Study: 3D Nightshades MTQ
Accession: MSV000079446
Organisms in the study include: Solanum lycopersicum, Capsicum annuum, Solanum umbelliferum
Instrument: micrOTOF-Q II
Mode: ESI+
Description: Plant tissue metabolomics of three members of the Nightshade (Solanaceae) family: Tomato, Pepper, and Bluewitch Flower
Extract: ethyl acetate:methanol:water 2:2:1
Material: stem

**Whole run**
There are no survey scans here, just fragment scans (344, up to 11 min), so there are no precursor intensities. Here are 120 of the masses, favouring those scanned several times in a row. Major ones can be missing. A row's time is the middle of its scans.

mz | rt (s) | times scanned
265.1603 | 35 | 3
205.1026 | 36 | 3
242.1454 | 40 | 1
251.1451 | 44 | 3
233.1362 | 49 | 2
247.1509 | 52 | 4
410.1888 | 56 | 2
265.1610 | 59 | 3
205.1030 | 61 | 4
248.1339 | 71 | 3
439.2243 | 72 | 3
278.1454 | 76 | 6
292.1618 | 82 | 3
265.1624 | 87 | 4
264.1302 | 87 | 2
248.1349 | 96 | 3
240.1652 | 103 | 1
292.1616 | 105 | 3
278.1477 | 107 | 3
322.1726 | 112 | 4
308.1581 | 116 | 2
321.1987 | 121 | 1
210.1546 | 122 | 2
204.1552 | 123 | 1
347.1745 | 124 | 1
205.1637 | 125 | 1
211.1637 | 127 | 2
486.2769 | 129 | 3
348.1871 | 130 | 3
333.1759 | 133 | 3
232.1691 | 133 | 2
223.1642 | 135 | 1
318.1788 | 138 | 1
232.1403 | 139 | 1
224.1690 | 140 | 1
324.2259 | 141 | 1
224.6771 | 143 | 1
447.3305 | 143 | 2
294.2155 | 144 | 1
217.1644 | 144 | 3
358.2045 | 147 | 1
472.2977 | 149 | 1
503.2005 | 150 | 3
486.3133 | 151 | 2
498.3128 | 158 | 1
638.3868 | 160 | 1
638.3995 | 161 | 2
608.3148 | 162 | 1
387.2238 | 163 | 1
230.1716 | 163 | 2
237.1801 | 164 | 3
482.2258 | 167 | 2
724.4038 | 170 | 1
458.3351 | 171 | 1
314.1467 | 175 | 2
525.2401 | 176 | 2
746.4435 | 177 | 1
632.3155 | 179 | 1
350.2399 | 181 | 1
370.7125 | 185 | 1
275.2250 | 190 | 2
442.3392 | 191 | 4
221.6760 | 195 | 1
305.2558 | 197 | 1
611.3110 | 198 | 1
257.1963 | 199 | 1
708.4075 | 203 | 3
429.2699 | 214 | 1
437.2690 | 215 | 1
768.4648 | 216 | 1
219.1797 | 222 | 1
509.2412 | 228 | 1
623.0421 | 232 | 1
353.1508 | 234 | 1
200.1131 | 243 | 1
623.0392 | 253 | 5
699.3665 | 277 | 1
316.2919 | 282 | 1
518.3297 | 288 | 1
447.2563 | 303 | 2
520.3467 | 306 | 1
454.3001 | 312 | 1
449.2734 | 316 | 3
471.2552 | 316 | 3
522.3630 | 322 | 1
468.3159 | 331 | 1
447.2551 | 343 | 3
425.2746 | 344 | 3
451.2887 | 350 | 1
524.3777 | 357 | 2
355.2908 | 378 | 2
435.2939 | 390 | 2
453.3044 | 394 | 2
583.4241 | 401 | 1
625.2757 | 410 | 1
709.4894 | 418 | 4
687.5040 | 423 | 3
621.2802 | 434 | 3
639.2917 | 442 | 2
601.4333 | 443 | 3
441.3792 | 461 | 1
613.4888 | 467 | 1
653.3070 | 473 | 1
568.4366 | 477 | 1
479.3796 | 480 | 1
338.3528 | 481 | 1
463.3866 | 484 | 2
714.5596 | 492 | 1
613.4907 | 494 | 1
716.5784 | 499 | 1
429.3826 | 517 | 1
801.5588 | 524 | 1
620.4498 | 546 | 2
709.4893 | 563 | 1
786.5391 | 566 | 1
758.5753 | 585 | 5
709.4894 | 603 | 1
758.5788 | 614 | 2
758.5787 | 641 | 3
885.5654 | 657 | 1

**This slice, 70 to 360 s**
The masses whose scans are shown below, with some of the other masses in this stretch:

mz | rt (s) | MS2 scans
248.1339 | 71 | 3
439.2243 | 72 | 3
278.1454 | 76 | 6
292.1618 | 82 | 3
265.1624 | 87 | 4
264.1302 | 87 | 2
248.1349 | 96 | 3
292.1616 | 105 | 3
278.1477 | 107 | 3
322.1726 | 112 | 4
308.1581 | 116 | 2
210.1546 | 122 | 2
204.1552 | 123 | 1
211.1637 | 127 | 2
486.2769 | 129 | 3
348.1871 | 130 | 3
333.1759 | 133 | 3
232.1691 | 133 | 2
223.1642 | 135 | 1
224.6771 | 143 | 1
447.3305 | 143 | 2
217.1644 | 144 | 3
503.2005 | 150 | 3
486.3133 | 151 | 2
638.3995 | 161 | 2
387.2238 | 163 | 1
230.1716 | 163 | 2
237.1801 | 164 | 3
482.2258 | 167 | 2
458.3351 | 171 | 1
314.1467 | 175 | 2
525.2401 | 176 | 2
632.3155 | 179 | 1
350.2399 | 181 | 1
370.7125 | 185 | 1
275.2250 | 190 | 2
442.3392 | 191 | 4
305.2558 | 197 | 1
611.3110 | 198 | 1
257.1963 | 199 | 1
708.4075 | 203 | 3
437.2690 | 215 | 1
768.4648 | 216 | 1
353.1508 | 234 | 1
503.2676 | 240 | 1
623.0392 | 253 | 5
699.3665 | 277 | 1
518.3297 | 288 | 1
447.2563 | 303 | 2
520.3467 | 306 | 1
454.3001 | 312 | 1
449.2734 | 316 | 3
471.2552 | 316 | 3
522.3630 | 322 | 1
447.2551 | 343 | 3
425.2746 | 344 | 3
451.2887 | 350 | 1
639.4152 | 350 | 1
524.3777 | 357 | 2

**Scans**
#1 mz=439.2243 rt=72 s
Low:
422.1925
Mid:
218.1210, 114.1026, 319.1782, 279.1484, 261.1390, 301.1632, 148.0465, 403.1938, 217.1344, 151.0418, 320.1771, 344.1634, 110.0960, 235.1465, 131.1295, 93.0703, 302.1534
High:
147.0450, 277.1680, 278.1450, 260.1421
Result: Ion formula probably C20H31N4O7+. (p = 0.69).
Annotated peaks:
  m/z 93.0703 C7H9+
  m/z 110.0960 C7H12N+
  m/z 114.1026 C5H12N3+
  m/z 131.1295 C5H15N4+
  m/z 147.0450 C9H7O2+
  m/z 217.1344 C13H17N2O+
  m/z 261.1390 C18H17N2+
  m/z 277.1680 C14H21N4O2+
  m/z 344.1634 C18H22N3O4+
  m/z 403.1938 C20H27N4O5+
  m/z 422.1925 C20H28N3O7+

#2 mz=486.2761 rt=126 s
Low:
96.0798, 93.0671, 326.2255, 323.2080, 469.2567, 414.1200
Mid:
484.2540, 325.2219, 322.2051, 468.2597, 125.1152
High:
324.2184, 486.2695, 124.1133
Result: Ion formula probably C24H40NO9+. A better scan would help confirm this. (p = 0.86).
Annotated peaks:
  m/z 124.1133 C8H14N+
  m/z 322.2051 C18H28NO4+
  m/z 324.2184 C18H30NO4+
  m/z 468.2597 C24H38NO8+
  m/z 486.2695 C24H40NO9+ precursor

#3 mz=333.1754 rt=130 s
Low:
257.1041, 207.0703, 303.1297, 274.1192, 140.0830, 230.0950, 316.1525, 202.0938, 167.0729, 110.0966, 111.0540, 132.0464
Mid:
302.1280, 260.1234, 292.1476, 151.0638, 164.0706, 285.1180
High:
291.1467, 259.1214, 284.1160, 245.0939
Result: Likely metal adduct ion. (p = 0.52)

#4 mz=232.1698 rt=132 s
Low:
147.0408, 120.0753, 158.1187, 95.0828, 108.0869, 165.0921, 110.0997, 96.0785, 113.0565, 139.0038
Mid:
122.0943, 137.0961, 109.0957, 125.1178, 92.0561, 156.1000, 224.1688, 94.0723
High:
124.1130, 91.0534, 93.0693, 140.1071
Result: C15H22NO+; most likely C15H21NO as [M+H]+. No structure assigned. (p = 0.76).
Annotated peaks:
  m/z 91.0534 C7H7+
  m/z 93.0693 C7H9+
  m/z 124.1130 C8H14N+
  m/z 137.0961 C9H13O+
  m/z 140.1071 C8H14NO+

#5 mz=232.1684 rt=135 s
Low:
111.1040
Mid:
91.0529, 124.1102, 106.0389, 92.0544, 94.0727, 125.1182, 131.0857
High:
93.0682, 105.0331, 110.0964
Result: Ion formula probably C15H22NO+. A better scan would help confirm this. (p = 0.77).
Annotated peaks:
  m/z 91.0529 C7H7+
  m/z 93.0682 C7H9+
  m/z 105.0331 C7H5O+
  m/z 110.0964 C7H12N+
  m/z 131.0857 C10H11+

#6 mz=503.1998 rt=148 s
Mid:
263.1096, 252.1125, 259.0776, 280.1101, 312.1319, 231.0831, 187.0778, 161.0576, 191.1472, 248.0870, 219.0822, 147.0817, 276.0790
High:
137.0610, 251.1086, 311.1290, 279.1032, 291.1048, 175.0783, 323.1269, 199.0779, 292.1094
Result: [M+H-H2O]+ of C26H32O11; a weak lead is Dehydrodiconiferyl alcohol 4-O-beta-D-glucopyranoside, COc1cc(C2Oc3c(OC)cc(C=CCO)cc3C2CO)ccc1OC1OC(CO)C(O)C(O)C1O or something close to it. (p = 0.63). Class: 2-arylbenzofuran flavonoids.
Annotated peaks:
  m/z 137.0610 C8H9O2+
  m/z 147.0817 C10H11O+
  m/z 219.0822 C16H11O+
  m/z 231.0831 C17H11O+
  m/z 251.1086 C17H15O2+
  m/z 259.0776 C18H11O2+
  m/z 279.1032 C18H15O3+
  m/z 311.1290 C19H19O4+
  m/z 323.1269 C20H19O4+

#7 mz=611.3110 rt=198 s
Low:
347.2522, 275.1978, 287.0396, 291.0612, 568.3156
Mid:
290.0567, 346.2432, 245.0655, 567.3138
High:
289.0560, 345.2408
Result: C29H48NaO12+; most likely C29H48O12 as [M+Na]+. No structure assigned. (p = 0.96).
Annotated peaks:
  m/z 347.2522 C20H36NaO3+
  m/z 567.3138 C28H48NaO10+

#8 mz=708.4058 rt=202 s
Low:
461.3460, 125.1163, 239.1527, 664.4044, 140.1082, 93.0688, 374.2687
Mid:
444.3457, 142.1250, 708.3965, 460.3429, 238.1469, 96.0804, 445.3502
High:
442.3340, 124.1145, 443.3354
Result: Ion formula probably C37H58NO12+. (p = 0.54).
Annotated peaks:
  m/z 96.0804 C6H10N+
  m/z 442.3340 C28H44NO3+
  m/z 444.3457 C28H46NO3+
  m/z 460.3429 C28H46NO4+
  m/z 708.3965 C37H58NO12+ precursor

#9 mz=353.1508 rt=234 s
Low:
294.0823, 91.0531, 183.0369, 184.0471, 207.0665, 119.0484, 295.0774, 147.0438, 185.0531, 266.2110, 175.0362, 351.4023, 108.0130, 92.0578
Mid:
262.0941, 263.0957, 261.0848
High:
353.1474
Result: Likely Benzyltriphenylphosphonium, c1ccc(C[P+](c2ccccc2)(c2ccccc2)c2ccccc2)cc1 (C25H22P, [M]+).

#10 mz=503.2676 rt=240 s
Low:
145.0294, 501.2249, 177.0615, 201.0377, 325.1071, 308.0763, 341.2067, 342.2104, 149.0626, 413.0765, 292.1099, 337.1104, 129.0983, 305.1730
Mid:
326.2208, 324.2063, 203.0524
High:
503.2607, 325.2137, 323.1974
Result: C26H40NaO8+; most likely C26H40O8 as [M+Na]+. No structure assigned. (p = 0.92).
Annotated peaks:
  m/z 145.0294 C9H5O2+
  m/z 203.0524 C6H12NaO6+
  m/z 323.1974 C20H28NaO2+
  m/z 341.2067 C20H30NaO3+
  m/z 503.2607 C26H40NaO8+ precursor

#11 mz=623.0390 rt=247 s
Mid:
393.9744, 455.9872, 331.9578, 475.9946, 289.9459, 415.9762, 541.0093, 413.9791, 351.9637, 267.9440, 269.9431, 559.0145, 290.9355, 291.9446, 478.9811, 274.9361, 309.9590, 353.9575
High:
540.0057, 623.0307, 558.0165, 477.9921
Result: Likely inorganic or metal-containing ion. A better scan would help confirm this. (p = 0.76)

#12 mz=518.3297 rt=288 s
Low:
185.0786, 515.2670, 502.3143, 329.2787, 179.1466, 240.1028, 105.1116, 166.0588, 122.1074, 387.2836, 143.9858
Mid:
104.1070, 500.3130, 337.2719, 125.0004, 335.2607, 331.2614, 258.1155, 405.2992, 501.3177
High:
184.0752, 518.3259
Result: C26H49NO7P+; most likely C26H48NO7P as [M+H]+. No structure assigned. (p = 0.82).
Annotated peaks:
  m/z 104.1070 C5H14NO+
  m/z 125.0004 C2H6O4P+
  m/z 258.1155 C15H16NO3+
  m/z 331.2614 C22H35O2+
  m/z 337.2719 C21H37O3+
  m/z 405.2992 C25H41O4+
  m/z 500.3130 C26H47NO6P+
  m/z 518.3259 C26H49NO7P+ precursor

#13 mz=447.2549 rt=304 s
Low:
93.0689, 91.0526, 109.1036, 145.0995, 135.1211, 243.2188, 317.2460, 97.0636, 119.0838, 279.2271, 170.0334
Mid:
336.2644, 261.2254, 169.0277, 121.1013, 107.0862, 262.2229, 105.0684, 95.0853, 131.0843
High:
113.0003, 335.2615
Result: C22H40O7P+; most likely C22H39O7P as [M+H]+. No structure assigned. (p = 0.91). Class: Glycerophospholipids. A better scan would help confirm this.
Ranked candidates for C22H39O7P [M+H]+:
  18% CCC=CCC=CCC=CCCCCCCCC(=O)OCC(O)COP(=O)(O)OC (in silico)
  82% something else
Annotated peaks:
  m/z 93.0689 C7H9+
  m/z 95.0853 C7H11+
  m/z 105.0684 C8H9+
  m/z 107.0862 C8H11+
  m/z 113.0003 CH6O4P+
  m/z 121.1013 C9H13+
  m/z 131.0843 C10H11+
  m/z 335.2615 C21H35O3+

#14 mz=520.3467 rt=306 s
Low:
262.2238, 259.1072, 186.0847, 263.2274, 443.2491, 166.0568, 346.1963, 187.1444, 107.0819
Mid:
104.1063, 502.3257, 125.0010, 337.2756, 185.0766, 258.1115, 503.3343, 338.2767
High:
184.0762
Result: C26H51NO7P+; most likely C26H50NO7P as [M+H]+. No structure assigned. (p = 0.96).
Annotated peaks:
  m/z 104.1063 C5H14NO+
  m/z 125.0010 C2H6O4P+
  m/z 184.0762 C12H10NO+
  m/z 337.2756 C21H37O3+
  m/z 502.3257 C26H49NO6P+

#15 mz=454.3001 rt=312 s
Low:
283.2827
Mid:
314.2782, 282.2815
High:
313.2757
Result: Likely the lipid LPE 16:0 (C21H44NO7P, [M+H]+). (p = 0.84).
Annotated peaks:
  m/z 282.2815 C18H36NO+
  m/z 313.2757 C19H37O3+

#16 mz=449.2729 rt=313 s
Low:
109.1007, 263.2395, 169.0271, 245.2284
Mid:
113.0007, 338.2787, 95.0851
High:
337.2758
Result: [M+H]+ of C22H41O7P; a weak lead is CCCCCC=CCC=CCCCCCCCC(=O)OCC(O)COP(=O)(O)OC or something close to it. (p = 0.60).
Annotated peaks:
  m/z 95.0851 C7H11+
  m/z 109.1007 C8H13+
  m/z 113.0007 CH6O4P+
  m/z 337.2758 C21H37O3+

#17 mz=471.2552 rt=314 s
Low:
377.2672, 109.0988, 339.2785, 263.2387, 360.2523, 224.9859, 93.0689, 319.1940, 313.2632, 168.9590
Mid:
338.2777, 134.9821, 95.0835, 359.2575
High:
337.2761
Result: Elutes with scan 16, and together they fit one molecule, C22H41O7P, as [M+H]+ there and [M+Na]+ here. So this ion is probably C22H41NaO7P+.
Ranked candidates for C22H41O7P [M+Na]+:
  48% CCCCCC=CCC=CCCCCCCCC(=O)OCC(O)COP(=O)(O)OC
  6% CCCCCC=CCC=CCCCCCCCC(=O)OC(CO)COP(=O)(O)OC (in silico)
  46% something else
Annotated peaks:
  m/z 134.9821 CH5NaO4P+
  m/z 337.2761 C21H37O3+
  m/z 359.2575 C21H36NaO3+
  m/z 377.2672 C21H38NaO4+

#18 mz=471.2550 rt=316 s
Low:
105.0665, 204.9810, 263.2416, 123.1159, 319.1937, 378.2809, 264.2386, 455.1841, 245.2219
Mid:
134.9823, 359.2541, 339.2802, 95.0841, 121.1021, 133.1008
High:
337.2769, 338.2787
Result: Elutes with scan 16, and together they fit one molecule, C22H41O7P, as [M+H]+ there and [M+Na]+ here. The ion is then C22H41NaO7P+.
Ranked candidates for C22H41O7P [M+Na]+:
  48% CCCCCC=CCC=CCCCCCCCC(=O)OCC(O)COP(=O)(O)OC
  6% CCCCCC=CCC=CCCCCCCCC(=O)OC(CO)COP(=O)(O)OC (in silico)
  46% something else
Annotated peaks:
  m/z 121.1021 C9H13+
  m/z 133.1008 C10H13+
  m/z 134.9823 CH5NaO4P+
  m/z 337.2769 C21H37O3+
  m/z 359.2541 C21H36NaO3+

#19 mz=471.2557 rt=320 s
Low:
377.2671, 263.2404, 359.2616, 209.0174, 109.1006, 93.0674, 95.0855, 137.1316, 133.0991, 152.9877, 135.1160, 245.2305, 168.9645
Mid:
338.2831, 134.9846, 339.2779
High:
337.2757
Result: Elutes with scan 16, and together they fit one molecule, C22H41O7P, as [M+H]+ there and [M+Na]+ here. That would make the ion C22H41NaO7P+.
Ranked candidates for C22H41O7P [M+Na]+:
  48% CCCCCC=CCC=CCCCCCCCC(=O)OCC(O)COP(=O)(O)OC
  6% CCCCCC=CCC=CCCCCCCCC(=O)OC(CO)COP(=O)(O)OC (in silico)
  46% something else
Annotated peaks:
  m/z 134.9846 C3H4O4P+
  m/z 337.2757 C21H37O3+
  m/z 377.2671 C21H38NaO4+

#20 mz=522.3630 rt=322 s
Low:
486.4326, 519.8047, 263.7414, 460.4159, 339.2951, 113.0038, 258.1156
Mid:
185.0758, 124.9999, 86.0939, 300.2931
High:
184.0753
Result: Ion formula C26H53NO7P+; adduct and structure open. (p = 1.00).
Annotated peaks:
  m/z 124.9999 C2H6O4P+

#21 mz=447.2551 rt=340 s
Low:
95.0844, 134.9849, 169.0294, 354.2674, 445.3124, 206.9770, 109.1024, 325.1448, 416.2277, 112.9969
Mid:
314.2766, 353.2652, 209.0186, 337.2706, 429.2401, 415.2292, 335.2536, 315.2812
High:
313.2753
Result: [M+Na]+ of C20H41O7P; a weak lead is CCCCCCCCCCCCCCCC(=O)OCC(O)COP(=O)(O)OC or something close to it. (p = 0.68).
Annotated peaks:
  m/z 134.9849 C3H4O4P+
  m/z 313.2753 C19H37O3+
  m/z 335.2536 C19H36NaO3+
  m/z 337.2706 C19H38NaO3+
  m/z 353.2652 C19H38NaO4+
  m/z 429.2401 C20H39NaO6P+

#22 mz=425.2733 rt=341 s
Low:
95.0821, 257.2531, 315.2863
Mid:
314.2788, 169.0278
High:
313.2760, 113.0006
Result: Elutes with scan 21, and together they fit one molecule, C20H41O7P, as [M+Na]+ there and [M+H]+ here. [M+H]+ of C20H41O7P; a weak lead is CCCCCCCCCCCCCCCC(=O)OCC(O)COP(=O)(O)OC or something close to it. (p = 0.60). Class: Glycerophospholipids.
Annotated peaks:
  m/z 113.0006 CH6O4P+
  m/z 313.2760 C19H37O3+

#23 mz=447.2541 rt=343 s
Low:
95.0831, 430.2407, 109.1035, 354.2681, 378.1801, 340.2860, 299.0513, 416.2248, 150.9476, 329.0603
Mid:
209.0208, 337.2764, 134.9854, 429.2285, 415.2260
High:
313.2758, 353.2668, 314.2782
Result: [M+Na]+ of C20H41O7P; a weak lead is CCCCCCCCCCCCCCCC(=O)OCC(O)COP(=O)(O)OC or something close to it. (p = 0.69).
Annotated peaks:
  m/z 134.9854 C3H4O4P+
  m/z 313.2758 C19H37O3+
  m/z 353.2668 C19H38NaO4+
  m/z 415.2260 C19H37NaO6P+

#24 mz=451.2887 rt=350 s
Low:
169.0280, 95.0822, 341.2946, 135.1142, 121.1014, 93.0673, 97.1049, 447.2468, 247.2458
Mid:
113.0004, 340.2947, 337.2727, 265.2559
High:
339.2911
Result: C22H44O7P+; most likely C22H43O7P as [M+H]+. No structure assigned. (p = 0.78).
Ranked candidates for C22H43O7P [M+H]+:
  44% CCCCCCCCC=CCCCCCCCC(=O)OCC(O)COP(=O)(O)OC
  22% CCCCCCCCC=CCCCCCCCC(=O)OC(CO)COP(=O)(O)OC
  34% something else
Annotated peaks:
  m/z 113.0004 CH6O4P+
  m/z 337.2727 C21H37O3+
  m/z 339.2911 C21H39O3+

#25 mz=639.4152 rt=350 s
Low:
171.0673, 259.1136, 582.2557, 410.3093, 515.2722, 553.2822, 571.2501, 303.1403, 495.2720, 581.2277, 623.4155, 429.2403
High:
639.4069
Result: Ion formula probably C33H60NaO10+. This ion alone may not settle the call.

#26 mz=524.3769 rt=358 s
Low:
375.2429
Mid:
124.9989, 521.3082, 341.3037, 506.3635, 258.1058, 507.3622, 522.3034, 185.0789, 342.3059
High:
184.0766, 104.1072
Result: Ion formula probably C26H55NO7P+. A better scan would help confirm this. (p = 0.76).
Annotated peaks:
  m/z 104.1072 C5H14NO+
  m/z 124.9989 C2H6O4P+
  m/z 184.0766 C12H10NO+
  m/z 341.3037 C21H41O3+
  m/z 506.3635 C26H53NO6P+

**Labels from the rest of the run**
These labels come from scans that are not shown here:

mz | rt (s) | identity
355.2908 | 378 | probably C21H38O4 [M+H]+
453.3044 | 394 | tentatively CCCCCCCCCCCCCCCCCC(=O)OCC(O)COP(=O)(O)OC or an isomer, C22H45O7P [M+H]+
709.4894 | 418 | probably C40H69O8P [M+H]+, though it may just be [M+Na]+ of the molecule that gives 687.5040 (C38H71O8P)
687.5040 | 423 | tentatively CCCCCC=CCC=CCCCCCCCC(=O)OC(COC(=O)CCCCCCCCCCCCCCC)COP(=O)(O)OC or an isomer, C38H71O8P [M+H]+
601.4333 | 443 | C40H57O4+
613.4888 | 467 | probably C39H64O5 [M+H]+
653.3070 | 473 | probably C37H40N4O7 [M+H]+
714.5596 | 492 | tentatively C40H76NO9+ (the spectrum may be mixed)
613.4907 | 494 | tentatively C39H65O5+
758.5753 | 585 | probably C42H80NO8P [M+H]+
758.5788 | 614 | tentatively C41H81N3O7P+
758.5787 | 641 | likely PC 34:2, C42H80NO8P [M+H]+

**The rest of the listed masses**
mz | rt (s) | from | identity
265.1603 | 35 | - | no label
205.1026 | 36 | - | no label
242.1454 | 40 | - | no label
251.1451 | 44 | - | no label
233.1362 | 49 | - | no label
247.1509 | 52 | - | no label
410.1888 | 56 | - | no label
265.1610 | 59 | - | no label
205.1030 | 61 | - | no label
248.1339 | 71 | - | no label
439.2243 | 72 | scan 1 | tentatively C20H31N4O7+
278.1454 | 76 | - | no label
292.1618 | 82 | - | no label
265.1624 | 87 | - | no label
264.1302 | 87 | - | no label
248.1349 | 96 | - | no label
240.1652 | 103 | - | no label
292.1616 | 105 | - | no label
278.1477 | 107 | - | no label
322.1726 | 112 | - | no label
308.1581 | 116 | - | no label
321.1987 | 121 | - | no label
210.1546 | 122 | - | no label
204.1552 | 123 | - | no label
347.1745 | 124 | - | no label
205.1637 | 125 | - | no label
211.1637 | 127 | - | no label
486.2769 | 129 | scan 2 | tentatively C24H40NO9+
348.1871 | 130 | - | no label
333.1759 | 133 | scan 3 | probably a metal adduct ion
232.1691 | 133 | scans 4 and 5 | probably C15H21NO [M+H]+
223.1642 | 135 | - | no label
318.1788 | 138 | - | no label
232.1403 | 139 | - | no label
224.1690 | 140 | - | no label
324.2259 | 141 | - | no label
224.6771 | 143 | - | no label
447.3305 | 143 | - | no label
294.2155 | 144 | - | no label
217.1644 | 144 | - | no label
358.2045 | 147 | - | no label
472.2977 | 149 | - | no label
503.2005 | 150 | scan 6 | tentatively Dehydrodiconiferyl alcohol 4-O-beta-D-glucopyranoside or an isomer, C26H32O11 [M+H-H2O]+
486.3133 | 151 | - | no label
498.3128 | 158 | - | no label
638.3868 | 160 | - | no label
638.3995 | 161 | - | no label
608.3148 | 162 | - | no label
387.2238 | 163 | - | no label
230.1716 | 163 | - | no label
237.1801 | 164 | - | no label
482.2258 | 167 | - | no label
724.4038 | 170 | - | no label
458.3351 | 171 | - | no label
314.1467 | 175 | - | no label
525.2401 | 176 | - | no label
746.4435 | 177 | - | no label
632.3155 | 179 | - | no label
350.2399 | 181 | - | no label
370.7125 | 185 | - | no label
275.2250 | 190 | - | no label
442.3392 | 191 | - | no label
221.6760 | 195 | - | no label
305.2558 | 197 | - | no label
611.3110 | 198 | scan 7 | probably C29H48O12 [M+Na]+
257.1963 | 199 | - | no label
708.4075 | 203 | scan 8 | tentatively C37H58NO12+
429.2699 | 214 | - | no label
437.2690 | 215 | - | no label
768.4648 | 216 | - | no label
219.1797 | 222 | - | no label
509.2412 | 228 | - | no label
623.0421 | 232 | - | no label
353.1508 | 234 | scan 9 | likely Benzyltriphenylphosphonium, C25H22P [M]+, usually a lab contaminant
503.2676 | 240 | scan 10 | probably C26H40O8 [M+Na]+
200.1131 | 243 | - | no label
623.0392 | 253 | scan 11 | probably an inorganic or metal-containing ion
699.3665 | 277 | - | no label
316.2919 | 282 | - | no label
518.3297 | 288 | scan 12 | probably C26H48NO7P [M+H]+
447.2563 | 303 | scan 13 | probably C22H39O7P [M+H]+
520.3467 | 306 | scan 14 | probably C26H50NO7P [M+H]+
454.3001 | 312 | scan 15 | likely LPE 16:0, C21H44NO7P [M+H]+
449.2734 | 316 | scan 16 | tentatively CCCCCC=CCC=CCCCCCCCC(=O)OCC(O)COP(=O)(O)OC or an isomer, C22H41O7P [M+H]+
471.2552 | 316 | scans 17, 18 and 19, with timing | probably [M+Na]+ of the molecule that gives 449.2734 (tentatively CCCCCC=CCC=CCCCCCCCC(=O)OCC(O)COP(=O)(O)OC or an isomer)
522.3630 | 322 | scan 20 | C26H53NO7P+
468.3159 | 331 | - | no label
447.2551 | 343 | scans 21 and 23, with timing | probably [M+Na]+ of the molecule that gives 425.2746 (tentatively CCCCCCCCCCCCCCCC(=O)OCC(O)COP(=O)(O)OC or an isomer)
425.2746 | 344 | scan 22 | tentatively CCCCCCCCCCCCCCCC(=O)OCC(O)COP(=O)(O)OC or an isomer, C20H41O7P [M+H]+
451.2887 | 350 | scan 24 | probably C22H43O7P [M+H]+
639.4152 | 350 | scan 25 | tentatively C33H60NaO10+
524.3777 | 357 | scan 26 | tentatively C26H55NO7P+
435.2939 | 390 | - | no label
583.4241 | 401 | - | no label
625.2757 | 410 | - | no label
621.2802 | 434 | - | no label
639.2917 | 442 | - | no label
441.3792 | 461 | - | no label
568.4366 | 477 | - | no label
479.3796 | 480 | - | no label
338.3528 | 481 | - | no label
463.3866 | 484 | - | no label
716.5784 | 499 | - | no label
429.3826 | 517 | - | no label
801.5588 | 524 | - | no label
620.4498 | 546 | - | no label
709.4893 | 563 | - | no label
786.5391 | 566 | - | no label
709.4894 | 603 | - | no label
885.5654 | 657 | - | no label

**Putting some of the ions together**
- At 316 s, 2 masses probably come from one molecule, tentatively CCCCCC=CCC=CCCCCCCCC(=O)OCC(O)COP(=O)(O)OC or an isomer (C22H41O7P): 449.2734 [M+H]+ and 471.2552 [M+Na]+.
- At 344 s, 2 masses probably come from one molecule, tentatively CCCCCCCCCCCCCCCC(=O)OCC(O)COP(=O)(O)OC or an isomer (C20H41O7P): 425.2746 [M+H]+ and 447.2551 [M+Na]+.